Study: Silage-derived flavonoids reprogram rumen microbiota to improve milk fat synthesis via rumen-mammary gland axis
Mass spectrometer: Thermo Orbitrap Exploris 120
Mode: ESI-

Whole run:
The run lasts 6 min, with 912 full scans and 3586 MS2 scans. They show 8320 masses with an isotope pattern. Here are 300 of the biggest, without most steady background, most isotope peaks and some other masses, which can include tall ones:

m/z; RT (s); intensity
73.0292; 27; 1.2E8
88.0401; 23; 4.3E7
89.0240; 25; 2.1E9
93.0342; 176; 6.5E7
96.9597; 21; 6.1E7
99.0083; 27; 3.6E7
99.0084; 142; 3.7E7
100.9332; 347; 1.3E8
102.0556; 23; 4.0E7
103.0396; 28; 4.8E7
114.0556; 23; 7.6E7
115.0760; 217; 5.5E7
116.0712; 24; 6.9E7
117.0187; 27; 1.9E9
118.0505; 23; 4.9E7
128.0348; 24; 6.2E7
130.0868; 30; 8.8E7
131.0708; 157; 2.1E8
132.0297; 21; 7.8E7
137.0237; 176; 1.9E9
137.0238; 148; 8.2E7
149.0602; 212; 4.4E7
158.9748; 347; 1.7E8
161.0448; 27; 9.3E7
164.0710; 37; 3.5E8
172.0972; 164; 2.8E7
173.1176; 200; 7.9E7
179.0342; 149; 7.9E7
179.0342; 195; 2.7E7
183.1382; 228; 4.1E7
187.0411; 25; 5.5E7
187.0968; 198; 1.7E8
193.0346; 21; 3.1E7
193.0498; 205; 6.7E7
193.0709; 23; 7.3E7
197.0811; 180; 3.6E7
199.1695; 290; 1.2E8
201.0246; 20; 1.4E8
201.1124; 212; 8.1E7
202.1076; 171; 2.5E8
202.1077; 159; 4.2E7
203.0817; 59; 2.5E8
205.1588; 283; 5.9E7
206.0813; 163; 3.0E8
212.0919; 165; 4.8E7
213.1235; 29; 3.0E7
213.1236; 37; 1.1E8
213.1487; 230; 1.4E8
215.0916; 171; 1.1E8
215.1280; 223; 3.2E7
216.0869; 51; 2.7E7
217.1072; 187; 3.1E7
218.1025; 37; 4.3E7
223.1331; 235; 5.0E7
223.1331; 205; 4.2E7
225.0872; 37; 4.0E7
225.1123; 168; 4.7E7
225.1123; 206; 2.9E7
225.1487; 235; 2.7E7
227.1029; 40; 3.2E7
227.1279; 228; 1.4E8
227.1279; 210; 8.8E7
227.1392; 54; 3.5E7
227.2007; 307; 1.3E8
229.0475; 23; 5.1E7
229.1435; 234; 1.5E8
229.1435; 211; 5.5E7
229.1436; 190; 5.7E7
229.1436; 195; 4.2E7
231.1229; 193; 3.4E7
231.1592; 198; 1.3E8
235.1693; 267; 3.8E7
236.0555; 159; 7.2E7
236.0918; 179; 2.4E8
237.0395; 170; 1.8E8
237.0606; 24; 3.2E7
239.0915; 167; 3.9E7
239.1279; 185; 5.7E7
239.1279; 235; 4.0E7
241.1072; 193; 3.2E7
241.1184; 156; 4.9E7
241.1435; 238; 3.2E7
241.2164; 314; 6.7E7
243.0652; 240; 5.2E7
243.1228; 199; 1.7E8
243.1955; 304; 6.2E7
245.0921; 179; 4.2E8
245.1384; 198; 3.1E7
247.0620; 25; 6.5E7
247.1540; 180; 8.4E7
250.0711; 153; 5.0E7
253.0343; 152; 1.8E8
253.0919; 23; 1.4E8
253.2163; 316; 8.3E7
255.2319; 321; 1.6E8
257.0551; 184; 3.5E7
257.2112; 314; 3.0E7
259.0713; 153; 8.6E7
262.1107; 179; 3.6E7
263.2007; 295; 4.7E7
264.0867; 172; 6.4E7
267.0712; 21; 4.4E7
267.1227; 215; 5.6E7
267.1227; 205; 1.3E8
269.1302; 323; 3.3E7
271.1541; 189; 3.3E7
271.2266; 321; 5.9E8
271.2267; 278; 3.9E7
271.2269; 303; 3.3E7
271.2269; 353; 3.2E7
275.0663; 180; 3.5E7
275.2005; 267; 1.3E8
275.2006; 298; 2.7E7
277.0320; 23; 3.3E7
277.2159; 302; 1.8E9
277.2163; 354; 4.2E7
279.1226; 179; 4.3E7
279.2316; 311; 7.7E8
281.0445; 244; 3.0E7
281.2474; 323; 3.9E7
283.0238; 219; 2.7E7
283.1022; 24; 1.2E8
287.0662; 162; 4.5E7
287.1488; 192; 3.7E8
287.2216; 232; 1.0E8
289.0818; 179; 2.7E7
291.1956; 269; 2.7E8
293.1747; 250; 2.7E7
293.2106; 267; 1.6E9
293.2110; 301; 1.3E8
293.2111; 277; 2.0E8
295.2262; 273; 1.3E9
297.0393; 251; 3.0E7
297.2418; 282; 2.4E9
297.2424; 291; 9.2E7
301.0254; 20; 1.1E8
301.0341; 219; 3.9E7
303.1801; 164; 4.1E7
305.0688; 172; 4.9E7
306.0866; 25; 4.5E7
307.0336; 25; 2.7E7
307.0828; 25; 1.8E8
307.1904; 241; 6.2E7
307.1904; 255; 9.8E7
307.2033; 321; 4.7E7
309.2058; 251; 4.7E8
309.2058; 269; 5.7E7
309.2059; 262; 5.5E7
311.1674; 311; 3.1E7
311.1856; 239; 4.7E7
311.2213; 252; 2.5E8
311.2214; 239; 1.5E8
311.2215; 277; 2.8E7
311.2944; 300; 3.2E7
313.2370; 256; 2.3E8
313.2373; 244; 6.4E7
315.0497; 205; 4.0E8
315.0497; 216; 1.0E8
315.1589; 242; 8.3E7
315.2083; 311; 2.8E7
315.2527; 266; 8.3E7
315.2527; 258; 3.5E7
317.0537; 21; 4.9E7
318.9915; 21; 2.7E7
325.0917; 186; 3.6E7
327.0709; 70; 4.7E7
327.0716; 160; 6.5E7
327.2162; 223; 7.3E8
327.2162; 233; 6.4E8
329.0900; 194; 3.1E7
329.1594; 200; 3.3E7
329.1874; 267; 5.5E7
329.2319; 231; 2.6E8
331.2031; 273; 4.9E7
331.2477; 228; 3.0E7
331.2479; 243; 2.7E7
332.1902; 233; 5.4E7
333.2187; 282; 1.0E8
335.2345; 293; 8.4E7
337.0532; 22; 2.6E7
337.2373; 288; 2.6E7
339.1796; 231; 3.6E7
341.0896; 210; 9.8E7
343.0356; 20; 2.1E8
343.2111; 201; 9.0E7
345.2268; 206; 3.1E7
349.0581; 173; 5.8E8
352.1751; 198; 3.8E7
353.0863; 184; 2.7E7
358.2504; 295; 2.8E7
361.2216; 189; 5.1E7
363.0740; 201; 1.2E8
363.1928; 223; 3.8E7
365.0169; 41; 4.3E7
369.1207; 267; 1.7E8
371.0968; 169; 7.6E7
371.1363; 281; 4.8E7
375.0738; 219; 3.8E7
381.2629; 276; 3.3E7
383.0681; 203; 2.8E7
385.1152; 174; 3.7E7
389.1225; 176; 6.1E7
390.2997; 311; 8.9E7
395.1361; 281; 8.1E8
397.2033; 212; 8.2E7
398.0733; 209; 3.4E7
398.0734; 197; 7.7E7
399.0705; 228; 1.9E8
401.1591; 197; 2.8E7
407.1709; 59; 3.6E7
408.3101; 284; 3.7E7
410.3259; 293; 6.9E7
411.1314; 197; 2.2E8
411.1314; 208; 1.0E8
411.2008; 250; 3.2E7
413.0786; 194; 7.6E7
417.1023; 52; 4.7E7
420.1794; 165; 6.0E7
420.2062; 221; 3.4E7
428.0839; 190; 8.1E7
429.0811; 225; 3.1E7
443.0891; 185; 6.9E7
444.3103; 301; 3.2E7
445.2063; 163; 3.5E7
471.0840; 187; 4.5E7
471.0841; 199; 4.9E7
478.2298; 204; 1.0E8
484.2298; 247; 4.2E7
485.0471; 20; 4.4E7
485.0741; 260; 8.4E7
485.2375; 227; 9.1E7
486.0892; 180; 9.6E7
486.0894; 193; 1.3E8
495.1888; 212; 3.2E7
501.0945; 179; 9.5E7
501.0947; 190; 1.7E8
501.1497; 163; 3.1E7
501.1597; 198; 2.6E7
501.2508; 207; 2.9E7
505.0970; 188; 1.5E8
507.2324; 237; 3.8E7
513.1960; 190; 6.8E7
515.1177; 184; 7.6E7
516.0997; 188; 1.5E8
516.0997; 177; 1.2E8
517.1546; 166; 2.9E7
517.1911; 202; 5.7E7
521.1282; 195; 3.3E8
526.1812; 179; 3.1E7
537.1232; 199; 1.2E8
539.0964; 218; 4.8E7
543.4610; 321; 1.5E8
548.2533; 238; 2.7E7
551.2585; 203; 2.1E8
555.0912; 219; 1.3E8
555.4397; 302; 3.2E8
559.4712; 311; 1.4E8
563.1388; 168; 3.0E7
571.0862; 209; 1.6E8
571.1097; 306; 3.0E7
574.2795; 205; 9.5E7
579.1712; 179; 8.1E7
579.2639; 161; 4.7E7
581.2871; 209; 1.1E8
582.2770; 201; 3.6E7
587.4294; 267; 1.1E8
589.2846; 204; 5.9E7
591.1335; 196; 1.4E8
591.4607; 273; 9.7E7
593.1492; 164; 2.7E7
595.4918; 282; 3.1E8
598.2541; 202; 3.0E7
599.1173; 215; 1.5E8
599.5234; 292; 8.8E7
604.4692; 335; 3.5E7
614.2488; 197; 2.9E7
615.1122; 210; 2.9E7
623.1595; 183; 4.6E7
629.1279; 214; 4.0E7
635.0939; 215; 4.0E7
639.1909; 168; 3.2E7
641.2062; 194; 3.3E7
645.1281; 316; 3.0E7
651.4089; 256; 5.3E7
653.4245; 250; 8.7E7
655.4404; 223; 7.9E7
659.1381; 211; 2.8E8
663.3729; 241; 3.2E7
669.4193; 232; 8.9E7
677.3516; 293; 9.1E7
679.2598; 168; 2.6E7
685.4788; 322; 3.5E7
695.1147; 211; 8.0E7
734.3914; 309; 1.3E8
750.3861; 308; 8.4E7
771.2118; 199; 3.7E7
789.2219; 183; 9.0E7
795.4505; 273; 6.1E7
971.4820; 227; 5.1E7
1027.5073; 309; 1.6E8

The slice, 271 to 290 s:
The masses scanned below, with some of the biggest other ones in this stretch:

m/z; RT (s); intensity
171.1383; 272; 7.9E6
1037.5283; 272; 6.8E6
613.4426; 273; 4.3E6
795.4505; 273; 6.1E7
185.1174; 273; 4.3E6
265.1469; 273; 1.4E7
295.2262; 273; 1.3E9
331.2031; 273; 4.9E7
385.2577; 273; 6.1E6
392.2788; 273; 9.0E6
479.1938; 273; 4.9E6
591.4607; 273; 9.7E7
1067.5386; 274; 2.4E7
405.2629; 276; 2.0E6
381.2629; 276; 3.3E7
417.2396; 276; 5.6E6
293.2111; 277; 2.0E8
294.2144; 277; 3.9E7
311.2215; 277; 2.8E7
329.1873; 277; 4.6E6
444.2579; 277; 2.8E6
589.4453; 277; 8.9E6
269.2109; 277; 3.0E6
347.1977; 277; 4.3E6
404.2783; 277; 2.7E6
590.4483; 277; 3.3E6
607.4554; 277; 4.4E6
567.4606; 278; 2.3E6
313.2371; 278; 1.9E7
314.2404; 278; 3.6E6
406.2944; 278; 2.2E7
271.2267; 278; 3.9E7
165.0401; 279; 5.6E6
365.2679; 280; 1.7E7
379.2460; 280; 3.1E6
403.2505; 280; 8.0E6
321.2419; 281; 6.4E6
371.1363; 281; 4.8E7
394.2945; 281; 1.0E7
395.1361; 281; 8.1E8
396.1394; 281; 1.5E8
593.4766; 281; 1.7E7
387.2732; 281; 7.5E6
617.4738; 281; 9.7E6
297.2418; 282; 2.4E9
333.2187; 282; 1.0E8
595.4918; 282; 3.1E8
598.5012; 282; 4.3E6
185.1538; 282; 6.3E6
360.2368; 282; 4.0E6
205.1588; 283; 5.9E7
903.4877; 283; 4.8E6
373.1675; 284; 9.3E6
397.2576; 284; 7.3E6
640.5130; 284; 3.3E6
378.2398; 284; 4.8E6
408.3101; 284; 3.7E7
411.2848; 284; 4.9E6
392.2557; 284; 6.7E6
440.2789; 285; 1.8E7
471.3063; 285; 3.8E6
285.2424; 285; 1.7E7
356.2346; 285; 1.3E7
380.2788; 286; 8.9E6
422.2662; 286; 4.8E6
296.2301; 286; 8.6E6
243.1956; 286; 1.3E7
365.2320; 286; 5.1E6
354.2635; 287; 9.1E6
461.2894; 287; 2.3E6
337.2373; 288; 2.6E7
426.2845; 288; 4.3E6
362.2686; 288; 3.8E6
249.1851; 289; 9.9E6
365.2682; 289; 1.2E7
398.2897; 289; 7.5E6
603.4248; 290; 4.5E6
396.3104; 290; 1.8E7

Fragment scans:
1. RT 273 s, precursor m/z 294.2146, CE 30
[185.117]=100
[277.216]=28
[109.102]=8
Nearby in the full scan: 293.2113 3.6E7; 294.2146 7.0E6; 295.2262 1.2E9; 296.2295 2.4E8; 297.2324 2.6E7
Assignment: A weak lead: FA 18:3;O, C18H30O3, [M-H]-. What was isolated is the M+1 isotope of that ion.

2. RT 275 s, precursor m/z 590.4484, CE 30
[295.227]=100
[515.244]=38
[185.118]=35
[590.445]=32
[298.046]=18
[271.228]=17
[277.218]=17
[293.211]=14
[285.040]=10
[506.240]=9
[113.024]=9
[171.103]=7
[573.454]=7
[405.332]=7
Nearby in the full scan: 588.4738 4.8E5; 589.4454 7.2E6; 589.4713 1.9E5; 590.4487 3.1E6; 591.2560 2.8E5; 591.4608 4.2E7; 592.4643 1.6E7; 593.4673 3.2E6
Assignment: Tentative composition C36H61O6-. What was isolated is the M+1 isotope of that ion.

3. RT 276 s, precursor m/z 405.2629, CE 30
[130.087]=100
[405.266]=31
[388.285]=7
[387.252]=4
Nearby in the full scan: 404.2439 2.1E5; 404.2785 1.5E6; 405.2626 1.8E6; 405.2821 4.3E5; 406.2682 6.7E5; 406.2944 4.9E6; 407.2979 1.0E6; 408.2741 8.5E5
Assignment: Tentative composition C24H37O5-. Much of the strong signal is not assigned to this ion.

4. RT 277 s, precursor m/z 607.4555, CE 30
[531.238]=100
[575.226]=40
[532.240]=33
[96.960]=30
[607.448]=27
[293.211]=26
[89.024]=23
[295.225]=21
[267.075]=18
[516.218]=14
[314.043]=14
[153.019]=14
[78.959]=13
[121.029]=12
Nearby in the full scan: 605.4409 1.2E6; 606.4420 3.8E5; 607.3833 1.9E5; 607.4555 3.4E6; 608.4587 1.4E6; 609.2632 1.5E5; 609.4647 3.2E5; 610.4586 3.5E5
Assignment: Tentative composition C36H63O7-. This ion alone may not settle the call.

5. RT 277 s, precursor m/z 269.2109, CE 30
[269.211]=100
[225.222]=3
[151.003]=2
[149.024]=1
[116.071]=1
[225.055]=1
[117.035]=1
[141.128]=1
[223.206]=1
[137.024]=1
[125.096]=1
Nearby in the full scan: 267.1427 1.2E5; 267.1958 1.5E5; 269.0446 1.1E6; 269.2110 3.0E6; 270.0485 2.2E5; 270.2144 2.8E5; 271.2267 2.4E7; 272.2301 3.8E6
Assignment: Ion formula C16H29O3-; adduct and structure open.

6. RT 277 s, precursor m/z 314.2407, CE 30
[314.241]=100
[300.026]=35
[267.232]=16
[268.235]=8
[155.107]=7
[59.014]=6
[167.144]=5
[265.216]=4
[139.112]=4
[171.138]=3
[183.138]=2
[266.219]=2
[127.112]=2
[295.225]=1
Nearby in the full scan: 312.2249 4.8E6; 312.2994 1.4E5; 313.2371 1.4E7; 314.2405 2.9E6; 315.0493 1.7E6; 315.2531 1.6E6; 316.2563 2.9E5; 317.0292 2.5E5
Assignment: Ion formula C18H33O4-; adduct and structure open. What was isolated is the M+1 isotope of that ion.

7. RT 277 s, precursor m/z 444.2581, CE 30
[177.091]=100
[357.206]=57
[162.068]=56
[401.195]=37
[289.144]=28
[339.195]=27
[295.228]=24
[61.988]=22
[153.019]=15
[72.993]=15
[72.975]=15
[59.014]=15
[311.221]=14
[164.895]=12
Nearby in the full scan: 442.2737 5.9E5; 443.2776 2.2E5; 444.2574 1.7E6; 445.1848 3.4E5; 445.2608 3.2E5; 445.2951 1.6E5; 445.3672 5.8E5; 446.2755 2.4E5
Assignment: Candidate ion formulas, none certain: C22H38NO8-, score 0.73. If C22H38NO8-: peaks explained: 311.221 C18H31O4-, 177.091 C11H13O2-, 153.019 C7H5O4-, 72.993 C2HO3-, 59.014 C2H3O2-. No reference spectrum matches.

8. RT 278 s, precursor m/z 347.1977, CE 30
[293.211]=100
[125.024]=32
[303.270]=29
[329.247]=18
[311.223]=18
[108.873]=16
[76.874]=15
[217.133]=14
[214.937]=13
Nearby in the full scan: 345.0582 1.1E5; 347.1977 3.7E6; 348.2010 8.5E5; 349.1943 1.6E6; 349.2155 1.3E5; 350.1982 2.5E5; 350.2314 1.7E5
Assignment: A weak lead: FA 18:2;O2, C18H32O4, [M+Cl]-.
Peak assignments:
m/z 125.024 C6H5O3-
m/z 293.211 C18H29O3-

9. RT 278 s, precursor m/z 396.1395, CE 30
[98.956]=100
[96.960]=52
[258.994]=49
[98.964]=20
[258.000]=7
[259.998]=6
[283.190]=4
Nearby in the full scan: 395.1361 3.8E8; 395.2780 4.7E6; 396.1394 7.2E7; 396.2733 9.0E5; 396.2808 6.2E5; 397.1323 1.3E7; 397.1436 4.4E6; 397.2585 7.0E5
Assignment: Ion formula C16H27O9S-; adduct and structure open. What was isolated is the M+1 isotope of that ion.

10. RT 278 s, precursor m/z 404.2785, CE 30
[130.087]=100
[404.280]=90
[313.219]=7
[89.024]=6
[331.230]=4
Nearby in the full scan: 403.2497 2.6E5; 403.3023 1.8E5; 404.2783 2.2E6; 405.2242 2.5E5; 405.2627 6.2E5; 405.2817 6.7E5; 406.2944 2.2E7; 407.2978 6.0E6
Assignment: Tentative composition C24H38NO4-. Likely class: Carboxylic acids and derivatives.
Peak assignments:
m/z 89.024 C3H5O3-
m/z 130.087 C6H12NO2-
m/z 404.280 precursor

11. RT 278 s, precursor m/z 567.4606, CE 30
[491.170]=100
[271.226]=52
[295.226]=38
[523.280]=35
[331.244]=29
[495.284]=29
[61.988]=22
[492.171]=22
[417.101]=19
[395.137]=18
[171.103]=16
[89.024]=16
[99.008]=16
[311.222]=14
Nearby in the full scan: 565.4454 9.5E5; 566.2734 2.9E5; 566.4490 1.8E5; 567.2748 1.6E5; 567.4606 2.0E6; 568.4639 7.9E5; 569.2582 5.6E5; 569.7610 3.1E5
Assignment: Tentative composition C34H63O6-. Much of the strong signal is not assigned to this ion.

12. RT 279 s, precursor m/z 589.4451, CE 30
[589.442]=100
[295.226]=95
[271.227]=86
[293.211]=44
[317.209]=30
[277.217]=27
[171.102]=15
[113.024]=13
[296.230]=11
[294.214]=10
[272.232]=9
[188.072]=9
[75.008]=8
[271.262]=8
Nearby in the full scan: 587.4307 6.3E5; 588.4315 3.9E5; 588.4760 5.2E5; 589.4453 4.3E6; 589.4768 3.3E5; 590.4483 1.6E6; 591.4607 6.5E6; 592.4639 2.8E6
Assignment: Tentative composition C36H61O6-. A better scan would help confirm this.
Peak assignments:
m/z 75.008 C2H3O3-
m/z 113.024 C5H5O3-
m/z 171.102 C9H15O3-
m/z 271.227 C16H31O3-
m/z 277.217 C18H29O2-
m/z 293.211 C18H29O3-
m/z 295.226 C18H31O3-
m/z 589.442 precursor

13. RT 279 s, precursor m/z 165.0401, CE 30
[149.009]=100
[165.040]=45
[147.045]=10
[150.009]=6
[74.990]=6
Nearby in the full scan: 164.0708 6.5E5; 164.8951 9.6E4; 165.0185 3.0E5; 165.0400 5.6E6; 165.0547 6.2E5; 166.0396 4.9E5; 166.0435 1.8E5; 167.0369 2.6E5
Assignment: Tentative composition C5H9O6-. The call may need more than this one scan.
Chance of each structure for C5H10O6 [M-H]-:
Xylonic acid, O=C(O)C(O)C(O)C(O)CO, p=0.33
none of these, p=0.67
Peak assignments:
m/z 149.009 C4H5O6- (CH4 lost)
m/z 165.040 precursor

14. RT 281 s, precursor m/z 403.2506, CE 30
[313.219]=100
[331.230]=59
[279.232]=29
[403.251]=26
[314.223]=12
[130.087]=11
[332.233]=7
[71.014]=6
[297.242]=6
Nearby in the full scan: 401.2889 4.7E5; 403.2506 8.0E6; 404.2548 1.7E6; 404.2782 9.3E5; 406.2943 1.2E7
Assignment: C21H39O5S-; most likely C21H40O5S as [M-H]-. No structure assigned. Likely class: Fatty Acyls.
Chance of each structure for C21H40O5S [M-H]-:
9-(2-carboxyethylsulfanyl)-10-hydroxyoctadecanoic acid, CCCCCCCCC(O)C(CCCCCCCC(=O)O)SCCC(=O)O, p=0.14
10-(2-carboxyethylsulfanyl)-9-hydroxyoctadecanoic acid, CCCCCCCCC(SCCC(=O)O)C(O)CCCCCCCC(=O)O, p=0.09
7-(2-carboxyethylsulfanyl)-6-hydroxyoctadecanoic acid, CCCCCCCCCCCC(SCCC(=O)O)C(O)CCCCC(=O)O, p=0.09
6-(2-carboxyethylsulfanyl)-7-hydroxyoctadecanoic acid, CCCCCCCCCCCC(O)C(CCCCC(=O)O)SCCC(=O)O, p=0.04
none of these, p=0.64
Peak assignments:
m/z 71.014 C3H3O2-
m/z 279.232 C18H31O2-
m/z 297.242 C18H33O3-
m/z 313.219 C18H33O2S- (C3H6O3 lost)
m/z 331.230 C18H35O3S- (C3H4O2 lost)
m/z 403.251 precursor

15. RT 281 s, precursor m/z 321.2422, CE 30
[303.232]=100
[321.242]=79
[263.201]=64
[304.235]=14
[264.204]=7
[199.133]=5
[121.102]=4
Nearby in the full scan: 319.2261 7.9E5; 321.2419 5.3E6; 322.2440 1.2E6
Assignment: C20H33O3-; most likely C20H34O3 as [M-H]-. No structure assigned. Likely class: Fatty Acyls.
Peak assignments:
m/z 121.102 C9H13-
m/z 199.133 C11H19O3-
m/z 263.201 C17H27O2- (C3H6O lost)
m/z 303.232 C20H31O2- (H2O lost)
m/z 321.242 precursor

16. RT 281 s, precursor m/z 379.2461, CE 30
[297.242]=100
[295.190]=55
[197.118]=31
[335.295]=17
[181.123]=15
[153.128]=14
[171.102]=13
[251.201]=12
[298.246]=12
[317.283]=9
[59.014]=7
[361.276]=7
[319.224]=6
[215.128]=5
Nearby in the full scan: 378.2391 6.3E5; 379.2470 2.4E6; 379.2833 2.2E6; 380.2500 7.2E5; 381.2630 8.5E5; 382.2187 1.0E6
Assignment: Tentative composition C22H35O5-.
Peak assignments:
m/z 59.014 C2H3O2-
m/z 153.128 C10H17O-
m/z 171.102 C9H15O3-
m/z 181.123 C11H17O2-
m/z 197.118 C11H17O3-
m/z 215.128 C11H19O4-
m/z 251.201 C16H27O2-
m/z 295.190 C17H27O4- (C5H8O lost)
m/z 297.242 C18H33O3- (C4H2O2 lost)

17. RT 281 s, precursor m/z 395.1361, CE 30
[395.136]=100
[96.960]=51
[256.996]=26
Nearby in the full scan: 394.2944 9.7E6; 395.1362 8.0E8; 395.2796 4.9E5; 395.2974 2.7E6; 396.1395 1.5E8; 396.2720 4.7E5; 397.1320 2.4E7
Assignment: C16H27O9S-; most likely C16H28O9S as [M-H]-. No structure assigned.
Chance of each structure for C16H28O9S [M-H]-:
C=CC(C)(CCC=C(C)C)OC1OC(COS(=O)(=O)O)C(O)C(O)C1O (in silico), p=0.08
CC(C)=CCCC(C)=CCOC1OC(COS(=O)(=O)O)C(O)C(O)C1O (in silico), p=0.07
none of these, p=0.85
Peak assignments:
m/z 96.960 HO4S-
m/z 256.996 C6H9O9S-
m/z 395.136 precursor

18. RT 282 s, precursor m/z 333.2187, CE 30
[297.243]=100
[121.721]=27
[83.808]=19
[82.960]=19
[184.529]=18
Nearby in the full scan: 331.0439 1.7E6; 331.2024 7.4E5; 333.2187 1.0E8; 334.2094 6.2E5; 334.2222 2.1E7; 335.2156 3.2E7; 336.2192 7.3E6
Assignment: Ion formula C18H34ClO3-; adduct and structure open. A better scan would help confirm this.
Peak assignments:
m/z 297.243 C18H33O3- (HCl lost)

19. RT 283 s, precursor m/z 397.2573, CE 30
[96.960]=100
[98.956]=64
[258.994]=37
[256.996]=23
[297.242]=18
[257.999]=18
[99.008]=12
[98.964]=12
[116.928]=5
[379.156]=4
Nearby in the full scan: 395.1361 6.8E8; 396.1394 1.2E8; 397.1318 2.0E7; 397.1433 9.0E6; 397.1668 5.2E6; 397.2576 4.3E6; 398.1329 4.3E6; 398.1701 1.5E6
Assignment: C22H37O6-; most likely C22H38O6 as [M-H]-. No structure assigned. The spectrum may be mixed.

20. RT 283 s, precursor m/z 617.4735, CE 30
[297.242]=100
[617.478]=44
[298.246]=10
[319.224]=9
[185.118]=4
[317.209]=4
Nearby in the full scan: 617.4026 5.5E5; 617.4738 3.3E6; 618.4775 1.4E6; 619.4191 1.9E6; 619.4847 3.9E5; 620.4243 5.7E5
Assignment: Appears at about the same time as scan 18, and together they fit one molecule, C18H34O3, as [M+Cl]- there and [2M+Na-2H]- here. That would make the ion C36H66NaO6-.
Peak assignments:
m/z 185.118 C10H17O3-
m/z 297.242 C18H33O3-
m/z 317.209 C18H30NaO3-
m/z 319.224 C18H32NaO3-
m/z 617.478 precursor

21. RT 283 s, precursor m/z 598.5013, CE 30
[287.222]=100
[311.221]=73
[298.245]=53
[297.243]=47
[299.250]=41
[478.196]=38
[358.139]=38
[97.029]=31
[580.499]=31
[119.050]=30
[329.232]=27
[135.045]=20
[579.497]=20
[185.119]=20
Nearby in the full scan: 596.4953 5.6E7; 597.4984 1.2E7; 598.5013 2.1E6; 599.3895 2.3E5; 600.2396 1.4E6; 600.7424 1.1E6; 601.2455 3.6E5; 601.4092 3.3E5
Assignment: Small ions: 97.029 C5H5O2-. Formula: undetermined. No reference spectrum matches.

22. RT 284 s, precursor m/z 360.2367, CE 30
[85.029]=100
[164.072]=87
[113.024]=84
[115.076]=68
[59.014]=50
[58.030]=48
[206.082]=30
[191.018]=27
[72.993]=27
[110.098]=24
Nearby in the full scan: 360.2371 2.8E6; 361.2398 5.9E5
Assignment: Appears at about the same time as scan 18, and together they fit one molecule, C18H34O3, as [M+Cl]- there and [M+NO3]- here. Going by this scan only: Small ions: 115.076 C6H11O2-, 113.024 C5H5O3-, 110.098 C7H12N-, 85.029 C4H5O2-, 72.993 C2HO3-, 59.014 C2H3O2-, 58.030 C2H4NO-. Commonly read as 113.024 (hexuronic acid or hexose fragment), though other structures fit. Formula: undetermined. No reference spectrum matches.

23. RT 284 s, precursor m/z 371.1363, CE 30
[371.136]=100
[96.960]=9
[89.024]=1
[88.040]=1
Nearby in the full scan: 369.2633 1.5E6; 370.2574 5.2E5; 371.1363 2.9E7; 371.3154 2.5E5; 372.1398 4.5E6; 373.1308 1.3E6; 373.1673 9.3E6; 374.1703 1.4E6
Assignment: Tentative composition C14H27O9S-.
Chance of each structure for C14H28O9S [M-H]-:
CCCC(CCC)COC1OC(COS(=O)(=O)O)C(O)C(O)C1O, p=0.05
CCCC(CCC)COC1OC(CO)C(O)C(OS(=O)(=O)O)C1O, p=0.04
CCCCCCCCOC1OC(COS(=O)(=O)O)C(O)C(O)C1O, p=0.04
none of these, p=0.87
Peak assignments:
m/z 89.024 C3H5O3-
m/z 96.960 HO4S-
m/z 371.136 precursor

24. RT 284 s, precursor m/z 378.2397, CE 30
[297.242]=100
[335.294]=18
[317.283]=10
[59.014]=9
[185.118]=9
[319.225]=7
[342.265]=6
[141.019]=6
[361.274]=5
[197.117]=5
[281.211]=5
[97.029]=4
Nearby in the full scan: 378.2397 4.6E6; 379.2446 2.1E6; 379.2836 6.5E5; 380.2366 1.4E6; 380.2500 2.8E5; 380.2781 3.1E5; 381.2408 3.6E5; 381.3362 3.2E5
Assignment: Small ions: 141.019 C6H5O4-, 59.014 C2H3O2-. Candidate ion formulas, none certain: C19H37ClNO4-, score 0.27. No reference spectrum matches.

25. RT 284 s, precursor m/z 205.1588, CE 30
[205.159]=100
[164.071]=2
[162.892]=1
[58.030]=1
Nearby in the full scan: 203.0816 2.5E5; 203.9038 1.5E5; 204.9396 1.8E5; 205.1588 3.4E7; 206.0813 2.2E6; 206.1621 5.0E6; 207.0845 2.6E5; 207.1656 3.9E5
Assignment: Tentative composition C14H21O-. Possibly formed in the source.

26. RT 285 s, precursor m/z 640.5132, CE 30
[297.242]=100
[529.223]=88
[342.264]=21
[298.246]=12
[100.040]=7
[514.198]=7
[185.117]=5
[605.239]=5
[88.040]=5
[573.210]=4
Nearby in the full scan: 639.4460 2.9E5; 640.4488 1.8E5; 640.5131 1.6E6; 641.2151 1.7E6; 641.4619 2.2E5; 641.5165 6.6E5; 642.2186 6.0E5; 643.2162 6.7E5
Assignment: Tentative composition C37H70NO7-. The spectrum may be mixed.
Peak assignments:
m/z 88.040 C3H6NO2-
m/z 100.040 C4H6NO2-
m/z 185.117 C10H17O3-
m/z 297.242 C18H33O3-
m/z 342.264 C19H36NO4-

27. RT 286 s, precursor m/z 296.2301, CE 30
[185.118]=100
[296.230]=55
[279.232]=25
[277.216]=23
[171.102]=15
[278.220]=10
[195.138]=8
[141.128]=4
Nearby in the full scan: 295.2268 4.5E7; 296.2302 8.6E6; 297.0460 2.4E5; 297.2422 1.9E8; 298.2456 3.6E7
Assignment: A weak lead: FA 18:2;O, C18H32O3, [M-H]-. What was isolated is the M+1 isotope of that ion.

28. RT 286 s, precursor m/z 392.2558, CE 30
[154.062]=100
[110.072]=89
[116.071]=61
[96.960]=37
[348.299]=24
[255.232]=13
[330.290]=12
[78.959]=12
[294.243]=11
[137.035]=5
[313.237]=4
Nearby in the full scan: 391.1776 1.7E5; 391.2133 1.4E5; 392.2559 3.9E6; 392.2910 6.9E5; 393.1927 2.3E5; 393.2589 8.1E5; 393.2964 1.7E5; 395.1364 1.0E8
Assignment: Small ions: 154.062 C6H8N3O2-, 116.071 C5H10NO2-, 110.072 C5H8N3-. Formula: undetermined. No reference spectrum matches.

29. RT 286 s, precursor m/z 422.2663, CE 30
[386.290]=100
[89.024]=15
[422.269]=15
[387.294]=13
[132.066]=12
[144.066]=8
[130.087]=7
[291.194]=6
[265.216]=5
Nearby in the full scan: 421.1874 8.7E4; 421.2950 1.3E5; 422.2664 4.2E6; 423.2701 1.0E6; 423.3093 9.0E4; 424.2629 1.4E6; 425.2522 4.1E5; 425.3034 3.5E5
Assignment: C21H41ClNO5-; most likely C21H41NO5 as [M+Cl]-. No structure assigned. This ion alone may not settle the call.
Peak assignments:
m/z 89.024 C3H5O3-
m/z 130.087 C6H12NO2-
m/z 132.066 C5H10NO3-
m/z 144.066 C6H10NO3-
m/z 386.290 C21H40NO5- (HCl lost)
m/z 422.269 precursor

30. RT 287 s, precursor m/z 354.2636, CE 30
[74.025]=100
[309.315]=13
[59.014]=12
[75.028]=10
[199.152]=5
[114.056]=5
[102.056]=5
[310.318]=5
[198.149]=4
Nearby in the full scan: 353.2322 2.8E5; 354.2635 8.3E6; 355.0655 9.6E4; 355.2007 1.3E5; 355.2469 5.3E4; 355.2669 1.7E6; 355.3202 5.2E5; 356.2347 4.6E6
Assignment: A weak lead: FA 18:1;O amide of glycine, C20H37NO4, [M-H]-.
Peak assignments:
m/z 59.014 C2H3O2-
m/z 74.025 C2H4NO2-
m/z 102.056 C4H8NO2-
m/z 114.056 C5H8NO2-
m/z 198.149 C11H20NO2-

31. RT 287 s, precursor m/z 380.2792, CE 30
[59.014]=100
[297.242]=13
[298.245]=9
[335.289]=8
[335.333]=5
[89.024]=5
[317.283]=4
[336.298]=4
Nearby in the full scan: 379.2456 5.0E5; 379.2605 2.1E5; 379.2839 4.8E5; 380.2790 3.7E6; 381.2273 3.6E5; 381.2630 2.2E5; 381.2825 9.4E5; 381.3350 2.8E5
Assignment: Tentative composition C22H38NO4-.
Peak assignments:
m/z 59.014 C2H3O2-
m/z 89.024 C3H5O3-
m/z 297.242 C18H33O3- (C4H5NO lost)

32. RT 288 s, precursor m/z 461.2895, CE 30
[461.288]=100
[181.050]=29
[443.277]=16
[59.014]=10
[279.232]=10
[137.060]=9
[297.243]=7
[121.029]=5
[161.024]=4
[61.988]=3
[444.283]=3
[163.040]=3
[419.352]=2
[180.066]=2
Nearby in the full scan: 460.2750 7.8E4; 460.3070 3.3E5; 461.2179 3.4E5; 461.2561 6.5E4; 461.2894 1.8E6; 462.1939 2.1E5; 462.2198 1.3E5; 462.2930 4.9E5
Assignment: Tentative composition C27H41O6-.
Peak assignments:
m/z 59.014 C2H3O2-
m/z 121.029 C7H5O2-
m/z 137.060 C8H9O2-
m/z 161.024 C9H5O3-
m/z 163.040 C9H7O3-
m/z 181.050 C9H9O4-
m/z 279.232 C18H31O2-
m/z 297.243 C18H33O3-
m/z 461.288 precursor

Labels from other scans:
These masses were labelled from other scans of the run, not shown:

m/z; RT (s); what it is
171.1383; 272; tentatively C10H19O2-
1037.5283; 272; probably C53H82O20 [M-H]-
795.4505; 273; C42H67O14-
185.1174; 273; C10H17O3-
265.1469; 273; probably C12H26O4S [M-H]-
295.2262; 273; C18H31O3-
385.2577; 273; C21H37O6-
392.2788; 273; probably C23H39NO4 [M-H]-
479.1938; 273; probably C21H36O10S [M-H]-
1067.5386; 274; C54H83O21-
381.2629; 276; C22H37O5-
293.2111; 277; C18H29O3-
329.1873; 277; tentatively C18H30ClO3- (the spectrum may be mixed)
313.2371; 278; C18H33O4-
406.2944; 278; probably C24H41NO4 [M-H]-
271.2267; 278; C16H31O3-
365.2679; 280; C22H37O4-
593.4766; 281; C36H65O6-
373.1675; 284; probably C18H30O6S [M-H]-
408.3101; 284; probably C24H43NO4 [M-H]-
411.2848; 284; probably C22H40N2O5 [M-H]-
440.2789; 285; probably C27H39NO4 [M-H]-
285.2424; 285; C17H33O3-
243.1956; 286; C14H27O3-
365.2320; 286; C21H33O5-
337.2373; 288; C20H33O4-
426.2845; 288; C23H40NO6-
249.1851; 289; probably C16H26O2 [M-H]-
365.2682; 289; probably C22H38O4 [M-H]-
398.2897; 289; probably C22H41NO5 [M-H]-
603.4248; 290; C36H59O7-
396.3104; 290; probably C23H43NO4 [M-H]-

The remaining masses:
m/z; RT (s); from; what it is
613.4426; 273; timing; probably [2M+Na-2H]- of the molecule that gives 295.2262 (C18H32O3)
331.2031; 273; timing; probably [M+Cl]- of the molecule that gives 295.2262 (C18H32O3)
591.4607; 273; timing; probably [2M-H]- of the molecule that gives 295.2262 (C18H32O3)
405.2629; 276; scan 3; tentatively C24H37O5- (the spectrum may be mixed)
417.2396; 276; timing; probably [M+Cl]- of the molecule that gives 381.2629 (C22H38O5)
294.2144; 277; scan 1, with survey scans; probably an isotope peak of 293.2111
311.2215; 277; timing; probably [M-H]- of the molecule that gives 347.1977 (tentatively FA 18:2;O2)
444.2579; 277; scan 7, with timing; probably [M+NO3]- of the molecule that gives 381.2629 (C22H38O5)
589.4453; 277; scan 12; tentatively C36H61O6-
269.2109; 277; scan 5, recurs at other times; probably C16H29O3- (perhaps background, or a peak's tail)
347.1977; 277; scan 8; tentatively FA 18:2;O2, C18H32O4 [M+Cl]-
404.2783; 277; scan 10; tentatively C24H38NO4-
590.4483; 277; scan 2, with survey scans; probably an isotope peak of 589.4453
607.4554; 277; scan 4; tentatively C36H63O7-
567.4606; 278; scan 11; tentatively C34H63O6- (the spectrum may be mixed)
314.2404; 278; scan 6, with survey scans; probably an isotope peak of 313.2371
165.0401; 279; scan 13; tentatively C5H9O6-
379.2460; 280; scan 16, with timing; tentatively C22H35O5-, though it may just be [M-H+CH3COONa]- of the molecule that gives 333.2187 (C18H34O3)
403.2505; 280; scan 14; probably C21H40O5S [M-H]-
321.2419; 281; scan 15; probably C20H34O3 [M-H]-
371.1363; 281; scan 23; tentatively C14H27O9S-
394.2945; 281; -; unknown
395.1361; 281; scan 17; probably C16H28O9S [M-H]-
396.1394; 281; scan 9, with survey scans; probably an isotope peak of 395.1361
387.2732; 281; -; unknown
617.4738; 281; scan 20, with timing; probably [2M+Na-2H]- of the molecule that gives 333.2187 (C18H34O3)
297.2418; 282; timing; probably [M-H]- of the molecule that gives 333.2187 (C18H34O3)
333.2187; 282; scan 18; probably C18H34ClO3-, which with 297.2418, 360.2368 and 617.4738 fits [M+Cl]- of C18H34O3
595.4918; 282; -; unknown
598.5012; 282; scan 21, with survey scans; probably an isotope peak of 595.4918
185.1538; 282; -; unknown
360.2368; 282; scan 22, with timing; probably [M+NO3]- of the molecule that gives 333.2187 (C18H34O3)
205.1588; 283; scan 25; tentatively C14H21O-
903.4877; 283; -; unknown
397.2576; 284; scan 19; probably C22H38O6 [M-H]- (the spectrum may be mixed)
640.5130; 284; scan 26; tentatively C37H70NO7- (the spectrum may be mixed)
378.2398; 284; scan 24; unknown
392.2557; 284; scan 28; unknown
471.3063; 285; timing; probably [M+NO3]- of the molecule that gives 408.3101 (C24H43NO4)
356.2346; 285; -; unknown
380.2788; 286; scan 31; tentatively C22H38NO4-
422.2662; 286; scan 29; probably C21H41NO5 [M+Cl]-
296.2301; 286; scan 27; perhaps an isotope peak of C18H31O3-
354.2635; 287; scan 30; tentatively FA 18:1;O amide of glycine, C20H37NO4 [M-H]-
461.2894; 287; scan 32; tentatively C27H41O6-
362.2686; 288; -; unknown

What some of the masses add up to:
- At 273 s, 4 masses probably come from one molecule, C18H32O3: 295.2262 [M-H]-, 331.2031 [M+Cl]-, 591.4607 [2M-H]- and 613.4426 [2M+Na-2H]-.
- At 276 s, 3 masses probably come from one molecule, C22H38O5: 381.2629 [M-H]-, 417.2396 [M+Cl]- and 444.2579 [M+NO3]-.
- At 277 s, 2 masses probably come from one molecule, tentatively FA 18:2;O2 (C18H32O4): 347.1977 [M+Cl]- and 311.2215 [M-H]-.
- At 282 s, 4 masses probably come from one molecule, C18H34O3: 333.2187 [M+Cl]-, 297.2418 [M-H]-, 360.2368 [M+NO3]- and 617.4738 [2M+Na-2H]-.
- At 284 s, 2 masses probably come from one molecule, C24H43NO4: 408.3101 [M-H]- and 471.3063 [M+NO3]-.